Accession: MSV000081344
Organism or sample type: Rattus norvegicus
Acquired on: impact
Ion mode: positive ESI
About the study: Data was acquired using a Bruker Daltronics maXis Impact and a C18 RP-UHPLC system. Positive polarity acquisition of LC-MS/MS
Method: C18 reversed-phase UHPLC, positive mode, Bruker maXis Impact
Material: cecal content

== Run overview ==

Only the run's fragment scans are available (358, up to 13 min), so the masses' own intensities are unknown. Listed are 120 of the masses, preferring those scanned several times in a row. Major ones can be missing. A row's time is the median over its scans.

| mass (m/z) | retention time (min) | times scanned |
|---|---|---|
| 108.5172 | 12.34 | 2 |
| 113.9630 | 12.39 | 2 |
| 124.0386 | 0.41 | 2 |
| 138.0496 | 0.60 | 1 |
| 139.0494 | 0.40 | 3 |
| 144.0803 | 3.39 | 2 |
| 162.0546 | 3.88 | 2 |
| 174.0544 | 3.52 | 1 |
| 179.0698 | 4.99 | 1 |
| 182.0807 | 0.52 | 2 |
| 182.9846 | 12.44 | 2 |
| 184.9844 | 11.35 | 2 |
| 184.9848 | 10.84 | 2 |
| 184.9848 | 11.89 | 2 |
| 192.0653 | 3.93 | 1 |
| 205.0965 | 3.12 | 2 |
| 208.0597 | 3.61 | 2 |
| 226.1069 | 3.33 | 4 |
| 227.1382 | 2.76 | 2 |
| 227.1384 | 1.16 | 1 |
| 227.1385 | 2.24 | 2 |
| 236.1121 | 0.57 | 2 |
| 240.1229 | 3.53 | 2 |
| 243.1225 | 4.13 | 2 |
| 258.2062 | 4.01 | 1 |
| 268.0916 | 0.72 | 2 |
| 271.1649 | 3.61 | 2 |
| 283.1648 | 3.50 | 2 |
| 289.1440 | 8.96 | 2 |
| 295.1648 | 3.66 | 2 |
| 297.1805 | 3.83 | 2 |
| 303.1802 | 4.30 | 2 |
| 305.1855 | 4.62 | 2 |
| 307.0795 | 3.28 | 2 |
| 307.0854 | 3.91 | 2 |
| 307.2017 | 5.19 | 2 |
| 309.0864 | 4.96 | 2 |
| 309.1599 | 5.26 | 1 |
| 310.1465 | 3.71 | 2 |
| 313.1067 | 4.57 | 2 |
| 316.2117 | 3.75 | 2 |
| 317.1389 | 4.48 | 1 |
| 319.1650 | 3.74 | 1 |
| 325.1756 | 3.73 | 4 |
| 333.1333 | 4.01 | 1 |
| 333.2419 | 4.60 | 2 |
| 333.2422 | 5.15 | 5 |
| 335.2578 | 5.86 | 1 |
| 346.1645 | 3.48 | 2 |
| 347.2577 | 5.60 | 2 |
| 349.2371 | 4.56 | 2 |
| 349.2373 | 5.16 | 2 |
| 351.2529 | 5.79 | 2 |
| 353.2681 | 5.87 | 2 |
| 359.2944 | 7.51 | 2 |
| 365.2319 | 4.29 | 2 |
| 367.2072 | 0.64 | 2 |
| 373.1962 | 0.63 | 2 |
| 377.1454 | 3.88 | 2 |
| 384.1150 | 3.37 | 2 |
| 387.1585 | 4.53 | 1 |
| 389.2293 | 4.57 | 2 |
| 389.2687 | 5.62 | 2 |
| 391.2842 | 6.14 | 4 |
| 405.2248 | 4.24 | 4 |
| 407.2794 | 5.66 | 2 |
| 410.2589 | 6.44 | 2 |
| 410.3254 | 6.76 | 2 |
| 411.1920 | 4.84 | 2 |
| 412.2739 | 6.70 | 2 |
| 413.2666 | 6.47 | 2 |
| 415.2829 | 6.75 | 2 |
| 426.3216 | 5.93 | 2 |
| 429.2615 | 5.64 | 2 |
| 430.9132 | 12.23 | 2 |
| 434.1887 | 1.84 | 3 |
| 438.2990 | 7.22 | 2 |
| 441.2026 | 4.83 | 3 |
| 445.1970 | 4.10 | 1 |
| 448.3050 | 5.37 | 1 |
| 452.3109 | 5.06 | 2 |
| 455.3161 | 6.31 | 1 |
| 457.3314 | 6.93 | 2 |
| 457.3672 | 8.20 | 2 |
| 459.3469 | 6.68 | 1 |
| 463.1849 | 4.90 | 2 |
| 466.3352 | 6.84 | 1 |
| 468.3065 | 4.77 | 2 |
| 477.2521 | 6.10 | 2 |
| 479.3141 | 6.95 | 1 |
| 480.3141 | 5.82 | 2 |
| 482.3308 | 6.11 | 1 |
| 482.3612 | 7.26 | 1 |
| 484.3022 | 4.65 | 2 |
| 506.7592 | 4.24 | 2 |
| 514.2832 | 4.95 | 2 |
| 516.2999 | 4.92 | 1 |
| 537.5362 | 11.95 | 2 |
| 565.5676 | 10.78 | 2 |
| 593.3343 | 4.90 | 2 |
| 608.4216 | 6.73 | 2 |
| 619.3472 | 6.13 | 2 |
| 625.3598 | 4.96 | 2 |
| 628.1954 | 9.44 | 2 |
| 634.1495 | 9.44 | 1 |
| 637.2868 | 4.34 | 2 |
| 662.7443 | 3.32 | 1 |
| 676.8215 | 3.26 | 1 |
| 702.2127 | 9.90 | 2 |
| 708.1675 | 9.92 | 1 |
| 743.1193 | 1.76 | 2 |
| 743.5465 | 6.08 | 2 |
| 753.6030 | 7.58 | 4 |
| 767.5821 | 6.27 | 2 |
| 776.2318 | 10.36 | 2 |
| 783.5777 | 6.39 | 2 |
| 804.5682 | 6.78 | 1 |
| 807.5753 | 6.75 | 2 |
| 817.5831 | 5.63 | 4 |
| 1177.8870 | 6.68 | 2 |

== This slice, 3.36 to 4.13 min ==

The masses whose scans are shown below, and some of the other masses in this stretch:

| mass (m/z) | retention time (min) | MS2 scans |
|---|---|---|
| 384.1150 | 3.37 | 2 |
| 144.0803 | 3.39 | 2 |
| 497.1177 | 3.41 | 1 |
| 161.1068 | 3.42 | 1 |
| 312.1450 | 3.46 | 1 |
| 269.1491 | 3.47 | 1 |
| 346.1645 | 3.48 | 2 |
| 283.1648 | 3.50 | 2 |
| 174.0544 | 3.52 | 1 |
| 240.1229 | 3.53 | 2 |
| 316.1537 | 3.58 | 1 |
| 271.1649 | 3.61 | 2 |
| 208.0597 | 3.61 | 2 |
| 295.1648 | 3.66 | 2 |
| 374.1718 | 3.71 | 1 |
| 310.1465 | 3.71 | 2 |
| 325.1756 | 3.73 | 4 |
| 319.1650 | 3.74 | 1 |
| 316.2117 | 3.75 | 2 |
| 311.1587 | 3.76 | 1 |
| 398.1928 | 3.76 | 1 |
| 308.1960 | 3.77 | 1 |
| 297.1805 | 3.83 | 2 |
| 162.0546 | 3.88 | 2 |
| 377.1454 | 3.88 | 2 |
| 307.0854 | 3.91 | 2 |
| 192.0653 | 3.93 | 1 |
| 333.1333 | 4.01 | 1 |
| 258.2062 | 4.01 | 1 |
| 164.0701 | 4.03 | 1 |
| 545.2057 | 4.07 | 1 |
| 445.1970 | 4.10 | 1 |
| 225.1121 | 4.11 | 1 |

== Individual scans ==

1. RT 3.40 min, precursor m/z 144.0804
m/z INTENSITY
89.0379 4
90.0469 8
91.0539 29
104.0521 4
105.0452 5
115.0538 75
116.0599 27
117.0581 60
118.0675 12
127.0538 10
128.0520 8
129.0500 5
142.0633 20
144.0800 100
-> Composition C10H10N+; not identified further.

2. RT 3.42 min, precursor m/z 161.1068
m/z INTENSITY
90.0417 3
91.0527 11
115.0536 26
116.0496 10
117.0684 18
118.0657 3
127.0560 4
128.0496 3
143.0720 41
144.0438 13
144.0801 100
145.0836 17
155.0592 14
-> [M+H]+ of C10H12N2, probably Tryptamine, NCCc1c[nH]c2ccccc12. (p = 0.82). Class: Indoles and derivatives.
Fragment ions: 115.0536 C9H7+; 116.0496 C8H6N+; 117.0684 C9H9+; 143.0720 C10H9N+•; 144.0801 C10H10N+
Possible structures for C10H12N2 [M+H]+ (probability): Tryptamine, NCCc1c[nH]c2ccccc12 (0.82); other (0.18)

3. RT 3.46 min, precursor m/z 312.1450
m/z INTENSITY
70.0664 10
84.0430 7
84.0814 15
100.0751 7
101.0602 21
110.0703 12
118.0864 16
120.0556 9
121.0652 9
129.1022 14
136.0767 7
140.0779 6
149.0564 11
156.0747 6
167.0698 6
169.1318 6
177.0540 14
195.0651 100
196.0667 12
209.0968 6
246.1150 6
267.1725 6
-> Best ion formula, uncertain: C15H22NO6+. (p = 0.77).
Fragment ions: 84.0430 C4H6NO+; 84.0814 C5H10N+; 100.0751 C5H10NO+; 101.0602 C5H9O2+; 118.0864 C5H12NO2+; 121.0652 C8H9O+; 167.0698 C9H11O3+; 177.0540 C10H9O3+; 195.0651 C10H11O4+

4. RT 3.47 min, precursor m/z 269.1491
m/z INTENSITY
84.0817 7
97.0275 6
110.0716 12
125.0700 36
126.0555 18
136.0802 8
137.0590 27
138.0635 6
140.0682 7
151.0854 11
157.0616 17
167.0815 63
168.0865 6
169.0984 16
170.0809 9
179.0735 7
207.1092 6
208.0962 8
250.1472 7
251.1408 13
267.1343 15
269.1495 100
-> Best ion formula, uncertain: C13H21N2O4+. (p = 0.69).
Fragment ions: 97.0275 C5H5O2+; 125.0700 C6H9N2O+; 137.0590 C8H9O2+; 151.0854 C8H11N2O+; 167.0815 C8H11N2O2+; 170.0809 C8H12NO3+; 208.0962 C11H14NO3+; 269.1495 C13H21N2O4+ (precursor)
Possible structures for C13H20N2O4 [M+H]+ (probability): Cc1ncc(CO)c(CNC(C(=O)O)C(C)C)c1O (0.11); other (0.89)

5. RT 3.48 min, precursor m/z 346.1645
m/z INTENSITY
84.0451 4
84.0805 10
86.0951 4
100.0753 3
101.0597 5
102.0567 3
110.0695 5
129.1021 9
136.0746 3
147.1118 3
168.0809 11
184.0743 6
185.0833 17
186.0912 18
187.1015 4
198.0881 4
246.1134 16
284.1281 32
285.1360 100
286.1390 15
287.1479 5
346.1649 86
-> Fragments with one fitting formula: 129.1021 C6H13N2O+, 84.0805 C5H10N+. No formula scored well. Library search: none.

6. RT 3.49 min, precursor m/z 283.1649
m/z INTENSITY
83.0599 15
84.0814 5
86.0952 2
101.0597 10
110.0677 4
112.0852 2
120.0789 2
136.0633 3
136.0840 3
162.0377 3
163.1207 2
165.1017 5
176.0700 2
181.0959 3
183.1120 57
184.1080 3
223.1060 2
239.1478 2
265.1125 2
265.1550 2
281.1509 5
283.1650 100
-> Tentative formulas, best first: C14H23N2O4+, score 0.90. The first would be C14H22N2O4 as [M+H]+. If C14H23N2O4+: fragments: 265.1550 C14H21N2O3+, 183.1120 C9H15N2O2+, 181.0959 C9H13N2O2+, 165.1017 C9H13N2O+, 101.0597 C5H9O2+, 84.0814 C5H10N+, 83.0599 C4H7N2+. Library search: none.

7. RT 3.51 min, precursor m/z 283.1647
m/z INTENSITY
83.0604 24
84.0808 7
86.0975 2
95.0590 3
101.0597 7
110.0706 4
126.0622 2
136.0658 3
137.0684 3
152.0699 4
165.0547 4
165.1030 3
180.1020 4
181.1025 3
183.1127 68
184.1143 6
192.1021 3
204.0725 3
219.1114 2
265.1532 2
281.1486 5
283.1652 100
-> Tentative formulas, best first: C14H23N2O4+, score 0.89. The first would be C14H22N2O4 as [M+H]+. If C14H23N2O4+: fragments: 192.1021 C11H14NO2+, 183.1127 C9H15N2O2+, 180.1020 C10H14NO2+, 165.0547 C9H9O3+, 152.0699 C8H10NO2+, 101.0597 C5H9O2+, 95.0590 C5H7N2+, 84.0808 C5H10N+, 83.0604 C4H7N2+. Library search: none.

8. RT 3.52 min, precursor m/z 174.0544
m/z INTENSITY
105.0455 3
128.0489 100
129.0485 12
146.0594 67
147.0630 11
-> Tentatively 2-quinolinecarboxylic acid, O=C(O)c1ccc2ccccc2n1 (C10H7NO2, [M+H]+). (p = 0.64).
Fragment ions: 128.0489 C9H6N+; 146.0594 C9H8NO+
Possible structures for C10H7NO2 [M+H]+ (probability): 2-quinolinecarboxylic acid, O=C(O)c1ccc2ccccc2n1 (0.64); other (0.36)

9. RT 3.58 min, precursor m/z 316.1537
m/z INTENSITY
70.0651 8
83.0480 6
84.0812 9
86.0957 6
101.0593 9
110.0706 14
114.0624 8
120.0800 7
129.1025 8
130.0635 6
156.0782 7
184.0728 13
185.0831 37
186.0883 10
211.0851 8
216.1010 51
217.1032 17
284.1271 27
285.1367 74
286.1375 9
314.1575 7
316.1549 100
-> Mass differences fit CH4O to 284.1271. Fragments with one fitting formula: 129.1025 C6H13N2O+, 120.0800 C8H10N+, 110.0706 C5H8N3+, 86.0957 C5H12N+, 84.0812 C5H10N+, 70.0651 C4H8N+. Commonly read as 110.0706 (histidine immonium), though other structures fit. No formula scored well. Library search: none.

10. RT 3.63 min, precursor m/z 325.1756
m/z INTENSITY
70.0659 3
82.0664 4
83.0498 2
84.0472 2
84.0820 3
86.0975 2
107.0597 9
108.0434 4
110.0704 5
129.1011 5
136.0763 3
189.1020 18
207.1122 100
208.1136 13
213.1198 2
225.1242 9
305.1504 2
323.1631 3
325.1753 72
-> Ion C16H25N2O5+, likely [M+H]+ of C16H24N2O5; structure open. A better scan would help confirm this. (p = 0.74).
Fragment ions: 107.0597 C6H7N2+; 129.1011 C6H13N2O+; 189.1020 C11H13N2O+; 207.1122 C11H15N2O2+; 325.1753 C16H25N2O5+ (precursor)

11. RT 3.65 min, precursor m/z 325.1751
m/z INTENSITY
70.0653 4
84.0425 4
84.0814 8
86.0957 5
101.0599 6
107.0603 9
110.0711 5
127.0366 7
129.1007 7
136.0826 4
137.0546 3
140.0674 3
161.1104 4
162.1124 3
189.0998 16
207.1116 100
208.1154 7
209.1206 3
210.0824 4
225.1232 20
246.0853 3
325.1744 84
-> Ion C16H25N2O5+, likely [M+H]+ of C16H24N2O5; structure open. A better scan would help confirm this. (p = 0.74).
Fragment ions: 84.0814 C5H10N+; 86.0957 C5H12N+; 101.0599 C5H9O2+; 107.0603 C6H7N2+; 129.1007 C6H13N2O+; 207.1116 C11H15N2O2+; 225.1232 C11H17N2O3+; 325.1744 C16H25N2O5+ (precursor)

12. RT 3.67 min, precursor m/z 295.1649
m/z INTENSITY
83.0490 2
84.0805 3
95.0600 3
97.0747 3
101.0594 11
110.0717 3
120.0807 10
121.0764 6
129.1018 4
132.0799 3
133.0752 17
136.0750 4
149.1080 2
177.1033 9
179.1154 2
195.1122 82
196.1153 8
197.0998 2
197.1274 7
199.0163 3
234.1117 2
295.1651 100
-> Best ion formula, uncertain: C15H23N2O4+. (p = 0.61).
Fragment ions: 95.0600 C5H7N2+; 101.0594 C5H9O2+; 120.0807 C8H10N+; 121.0764 C7H9N2+; 129.1018 C6H13N2O+; 133.0752 C8H9N2+; 136.0750 C8H10NO+; 195.1122 C10H15N2O2+; 197.1274 C10H17N2O2+; 295.1651 C15H23N2O4+ (precursor)

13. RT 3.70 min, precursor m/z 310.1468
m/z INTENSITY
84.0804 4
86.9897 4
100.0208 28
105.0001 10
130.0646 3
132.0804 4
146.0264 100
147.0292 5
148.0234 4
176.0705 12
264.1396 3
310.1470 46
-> Ion C16H24NO3S+, likely [M+H]+ of C16H23NO3S; structure open. A better scan would help confirm this. (p = 0.70).
Fragment ions: 86.9897 C3H3OS+; 100.0208 C4H6NS+; 105.0001 C3H5O2S+; 146.0264 C5H8NO2S+; 176.0705 C10H10NO2+; 310.1470 C16H24NO3S+ (precursor)
Possible structures for C16H23NO3S [M+H]+ (probability): CCC(C)(C)c1ccc(OCC2NC(C(=O)O)CS2)cc1 (0.21); Cc1ccc(C(C)(C)C)c(OCC2NC(C(=O)O)CS2)c1 (0.04); other (0.75)

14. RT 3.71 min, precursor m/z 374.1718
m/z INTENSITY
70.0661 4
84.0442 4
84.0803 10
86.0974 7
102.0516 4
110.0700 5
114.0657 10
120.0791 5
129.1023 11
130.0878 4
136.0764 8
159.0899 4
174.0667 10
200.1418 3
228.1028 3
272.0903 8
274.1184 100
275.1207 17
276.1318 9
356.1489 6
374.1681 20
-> Fragments with one fitting formula: 129.1023 C6H13N2O+, 84.0803 C5H10N+. No formula scored well. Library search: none.

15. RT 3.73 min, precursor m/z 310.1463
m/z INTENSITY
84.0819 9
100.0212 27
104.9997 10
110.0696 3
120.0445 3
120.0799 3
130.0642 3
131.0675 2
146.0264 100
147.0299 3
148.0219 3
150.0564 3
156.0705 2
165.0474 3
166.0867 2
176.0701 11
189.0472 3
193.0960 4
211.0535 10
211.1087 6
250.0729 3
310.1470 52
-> Best ion formula, uncertain: C16H24NO3S+. A better scan would help confirm this. (p = 0.69).
Fragment ions: 100.0212 C4H6NS+; 104.9997 C3H5O2S+; 146.0264 C5H8NO2S+; 176.0701 C10H10NO2+; 310.1470 C16H24NO3S+ (precursor)
Possible structures for C16H23NO3S [M+H]+ (probability): CCC(C)(C)c1ccc(OCC2NC(C(=O)O)CS2)cc1 (0.21); Cc1ccc(C(C)(C)C)c(OCC2NC(C(=O)O)CS2)c1 (0.04); other (0.75)

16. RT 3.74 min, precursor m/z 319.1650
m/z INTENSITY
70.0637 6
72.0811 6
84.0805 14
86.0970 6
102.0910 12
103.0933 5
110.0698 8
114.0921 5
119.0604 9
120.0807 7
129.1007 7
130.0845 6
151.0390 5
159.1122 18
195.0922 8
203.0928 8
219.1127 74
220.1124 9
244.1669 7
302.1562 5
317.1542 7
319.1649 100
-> Best ion formula, uncertain: C17H23N2O4+. (p = 0.63).
Fragment ions: 72.0811 C4H10N+; 84.0805 C5H10N+; 86.0970 C5H12N+; 102.0910 C5H12NO+; 119.0604 C7H7N2+; 120.0807 C8H10N+; 129.1007 C6H13N2O+; 151.0390 C8H7O3+; 159.1122 C7H15N2O2+; 203.0928 C12H13NO2+•; 219.1127 C12H15N2O2+; 220.1124 C16H14N+; 319.1649 C17H23N2O4+ (precursor)

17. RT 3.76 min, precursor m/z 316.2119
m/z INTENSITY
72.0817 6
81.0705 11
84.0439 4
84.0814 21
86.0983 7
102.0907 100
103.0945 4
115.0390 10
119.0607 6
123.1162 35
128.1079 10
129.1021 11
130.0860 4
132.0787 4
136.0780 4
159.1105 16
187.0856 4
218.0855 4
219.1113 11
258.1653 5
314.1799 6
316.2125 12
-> Best ion formula, uncertain: C16H30NO5+. This spectrum alone may not be enough to confirm it. (p = 0.78).
Fragment ions: 81.0705 C6H9+; 84.0814 C5H10N+; 102.0907 C5H12NO+; 115.0390 C5H7O3+; 123.1162 C9H15+; 130.0860 C6H12NO2+; 316.2125 C16H30NO5+ (precursor)

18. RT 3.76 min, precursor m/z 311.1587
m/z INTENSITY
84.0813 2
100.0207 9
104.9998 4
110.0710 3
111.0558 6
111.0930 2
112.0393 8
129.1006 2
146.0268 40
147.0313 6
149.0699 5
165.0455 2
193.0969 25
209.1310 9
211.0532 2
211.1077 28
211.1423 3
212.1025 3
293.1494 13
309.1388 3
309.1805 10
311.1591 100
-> Fragments with one fitting formula: 112.0393 C5H6NO2+, 111.0558 C5H7N2O+, 84.0813 C5H10N+. No formula scored well. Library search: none.

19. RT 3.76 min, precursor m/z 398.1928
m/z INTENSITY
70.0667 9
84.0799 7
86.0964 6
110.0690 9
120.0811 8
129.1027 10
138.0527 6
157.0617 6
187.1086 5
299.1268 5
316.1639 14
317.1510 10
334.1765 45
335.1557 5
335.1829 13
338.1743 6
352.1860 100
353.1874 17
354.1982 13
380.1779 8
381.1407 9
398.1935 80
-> Mass differences fit CH2O2 to 352.1860, CH2O2 + H2O to 334.1765. Fragments with one fitting formula: 129.1027 C6H13N2O+, 120.0811 C8H10N+, 86.0964 C5H12N+, 84.0799 C5H10N+. No formula scored well. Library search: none.

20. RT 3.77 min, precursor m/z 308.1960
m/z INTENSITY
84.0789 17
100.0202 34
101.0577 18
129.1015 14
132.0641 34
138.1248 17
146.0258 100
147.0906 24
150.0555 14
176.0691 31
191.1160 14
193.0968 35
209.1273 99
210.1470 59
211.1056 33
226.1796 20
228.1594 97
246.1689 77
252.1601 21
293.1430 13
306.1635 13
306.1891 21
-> Fragments with one fitting formula: 147.0906 C9H11N2+, 132.0641 C5H10NO3+. No formula scored well. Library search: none.

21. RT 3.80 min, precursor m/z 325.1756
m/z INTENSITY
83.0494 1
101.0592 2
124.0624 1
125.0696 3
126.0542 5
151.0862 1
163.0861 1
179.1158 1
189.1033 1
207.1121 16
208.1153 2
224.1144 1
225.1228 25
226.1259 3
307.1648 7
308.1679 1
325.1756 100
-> Best ion formula, uncertain: C16H25N2O5+. A better scan would help confirm this. (p = 0.77).
Fragment ions: 101.0592 C5H9O2+; 125.0696 C6H9N2O+; 126.0542 C6H8NO2+; 163.0861 C9H11N2O+; 207.1121 C11H15N2O2+; 225.1228 C11H17N2O3+; 307.1648 C16H23N2O4+; 325.1756 C16H25N2O5+ (precursor)

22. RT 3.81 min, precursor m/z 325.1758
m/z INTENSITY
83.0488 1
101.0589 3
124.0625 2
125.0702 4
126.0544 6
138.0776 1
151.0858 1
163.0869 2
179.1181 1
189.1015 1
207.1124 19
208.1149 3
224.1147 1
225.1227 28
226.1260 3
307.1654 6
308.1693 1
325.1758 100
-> Best ion formula, uncertain: C16H25N2O5+. A better scan would help confirm this. (p = 0.76).
Fragment ions: 101.0589 C5H9O2+; 125.0702 C6H9N2O+; 126.0544 C6H8NO2+; 163.0869 C9H11N2O+; 207.1124 C11H15N2O2+; 225.1227 C11H17N2O3+; 307.1654 C16H23N2O4+; 325.1758 C16H25N2O5+ (precursor)

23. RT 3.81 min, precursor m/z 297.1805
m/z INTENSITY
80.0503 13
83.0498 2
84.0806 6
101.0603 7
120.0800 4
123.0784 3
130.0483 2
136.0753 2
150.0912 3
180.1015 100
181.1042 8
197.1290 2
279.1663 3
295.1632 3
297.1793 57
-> Best ion formula, uncertain: C15H25N2O4+. A better scan would help confirm this. (p = 0.89).
Fragment ions: 84.0806 C5H10N+; 101.0603 C5H9O2+; 120.0800 C8H10N+; 180.1015 C10H14NO2+; 297.1793 C15H25N2O4+ (precursor)

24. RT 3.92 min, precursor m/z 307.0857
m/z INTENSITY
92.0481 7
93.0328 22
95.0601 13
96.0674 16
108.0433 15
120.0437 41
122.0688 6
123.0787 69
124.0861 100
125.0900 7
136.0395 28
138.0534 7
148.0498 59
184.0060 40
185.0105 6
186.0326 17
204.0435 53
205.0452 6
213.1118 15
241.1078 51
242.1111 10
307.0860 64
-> [M+H]+ of C13H14N4O3S, probably Cc1cc(C)nc(NS(=O)(=O)c2ccc(NC=O)cc2)n1. (p = 0.72). Class: Benzene and substituted derivatives.
Fragment ions: 92.0481 C6H6N+; 93.0328 C6H5O+; 95.0601 C5H7N2+; 108.0433 C6H6NO+; 120.0437 C7H6NO+; 123.0787 C6H9N3+•; 124.0861 C6H10N3+; 136.0395 C7H6NO2+; 148.0498 C7H6N3O+; 184.0060 C7H6NO3S+; 186.0326 C6H8N3O2S+; 204.0435 C6H10N3O3S+; 213.1118 C12H13N4+; 241.1078 C13H13N4O+; 307.0860 C13H15N4O3S+ (precursor)
Possible structures for C13H14N4O3S [M+H]+ (probability): Cc1cc(C)nc(NS(=O)(=O)c2ccc(NC=O)cc2)n1 (0.72); other (0.28)

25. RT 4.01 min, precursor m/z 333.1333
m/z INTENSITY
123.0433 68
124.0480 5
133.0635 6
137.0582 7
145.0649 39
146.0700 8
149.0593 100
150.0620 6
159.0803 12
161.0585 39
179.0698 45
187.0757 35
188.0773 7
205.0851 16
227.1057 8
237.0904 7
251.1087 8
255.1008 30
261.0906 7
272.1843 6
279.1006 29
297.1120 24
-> Best ion formula, uncertain: C18H21O6+. (p = 0.85).
Fragment ions: 123.0433 C7H7O2+; 133.0635 C9H9O+; 137.0582 C8H9O2+; 145.0649 C10H9O+; 149.0593 C9H9O2+; 159.0803 C11H11O+; 161.0585 C10H9O2+; 179.0698 C10H11O3+; 187.0757 C12H11O2+; 205.0851 C12H13O3+; 227.1057 C15H15O2+; 237.0904 C16H13O2+; 255.1008 C16H15O3+; 261.0906 C18H13O2+; 279.1006 C18H15O3+; 297.1120 C18H17O4+

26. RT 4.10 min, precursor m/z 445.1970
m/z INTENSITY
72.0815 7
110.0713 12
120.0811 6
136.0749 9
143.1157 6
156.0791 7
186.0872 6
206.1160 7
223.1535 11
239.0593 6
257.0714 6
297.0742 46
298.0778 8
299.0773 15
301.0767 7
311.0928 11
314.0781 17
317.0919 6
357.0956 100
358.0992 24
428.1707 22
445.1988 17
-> Mass differences fit NH3 to 428.1707. Fragments with one fitting formula: 120.0811 C8H10N+. No formula scored well. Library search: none.

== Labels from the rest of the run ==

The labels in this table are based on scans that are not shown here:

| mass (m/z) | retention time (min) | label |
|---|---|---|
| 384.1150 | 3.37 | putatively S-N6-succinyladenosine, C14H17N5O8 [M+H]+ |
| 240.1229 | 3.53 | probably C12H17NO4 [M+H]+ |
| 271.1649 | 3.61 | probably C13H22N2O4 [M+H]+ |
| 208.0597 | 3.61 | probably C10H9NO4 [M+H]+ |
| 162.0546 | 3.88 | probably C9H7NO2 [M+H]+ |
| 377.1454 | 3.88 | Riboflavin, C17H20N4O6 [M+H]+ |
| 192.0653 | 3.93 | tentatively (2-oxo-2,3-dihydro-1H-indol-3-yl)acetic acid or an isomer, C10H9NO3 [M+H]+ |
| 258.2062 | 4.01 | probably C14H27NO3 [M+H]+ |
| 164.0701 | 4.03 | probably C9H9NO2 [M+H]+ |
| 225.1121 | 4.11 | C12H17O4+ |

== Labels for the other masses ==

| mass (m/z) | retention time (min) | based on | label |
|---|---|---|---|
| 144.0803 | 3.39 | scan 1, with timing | probably [M+H-NH3]+ of the molecule that gives 161.1068 (likely Tryptamine) |
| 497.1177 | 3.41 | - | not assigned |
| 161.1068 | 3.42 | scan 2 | likely Tryptamine, C10H12N2 [M+H]+ |
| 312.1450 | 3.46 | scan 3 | tentatively C15H22NO6+ |
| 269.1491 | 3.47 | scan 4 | tentatively C13H21N2O4+ |
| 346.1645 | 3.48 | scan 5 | not assigned |
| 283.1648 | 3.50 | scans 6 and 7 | not assigned |
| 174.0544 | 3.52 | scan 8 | tentatively 2-quinolinecarboxylic acid, C10H7NO2 [M+H]+ |
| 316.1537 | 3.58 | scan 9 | not assigned |
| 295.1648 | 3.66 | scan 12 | tentatively C15H23N2O4+ |
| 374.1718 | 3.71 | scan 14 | not assigned |
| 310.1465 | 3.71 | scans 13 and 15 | probably C16H23NO3S [M+H]+ |
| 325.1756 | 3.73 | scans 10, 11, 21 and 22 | probably C16H24N2O5 [M+H]+ |
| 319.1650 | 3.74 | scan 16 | tentatively C17H23N2O4+ |
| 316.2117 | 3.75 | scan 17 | tentatively C16H30NO5+ |
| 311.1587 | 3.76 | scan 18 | not assigned |
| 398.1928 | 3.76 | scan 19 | not assigned |
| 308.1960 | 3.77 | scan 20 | not assigned |
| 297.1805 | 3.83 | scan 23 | tentatively C15H25N2O4+ |
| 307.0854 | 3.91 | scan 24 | likely Cc1cc(C)nc(NS(=O)(=O)c2ccc(NC=O)cc2)n1, C13H14N4O3S [M+H]+ |
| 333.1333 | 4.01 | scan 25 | tentatively C18H21O6+ |
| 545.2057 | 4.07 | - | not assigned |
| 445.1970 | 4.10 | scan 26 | not assigned |

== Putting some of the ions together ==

- At 3.42 min, 2 masses probably come from one molecule, likely Tryptamine (C10H12N2): 161.1068 [M+H]+ and 144.0803 [M+H-NH3]+.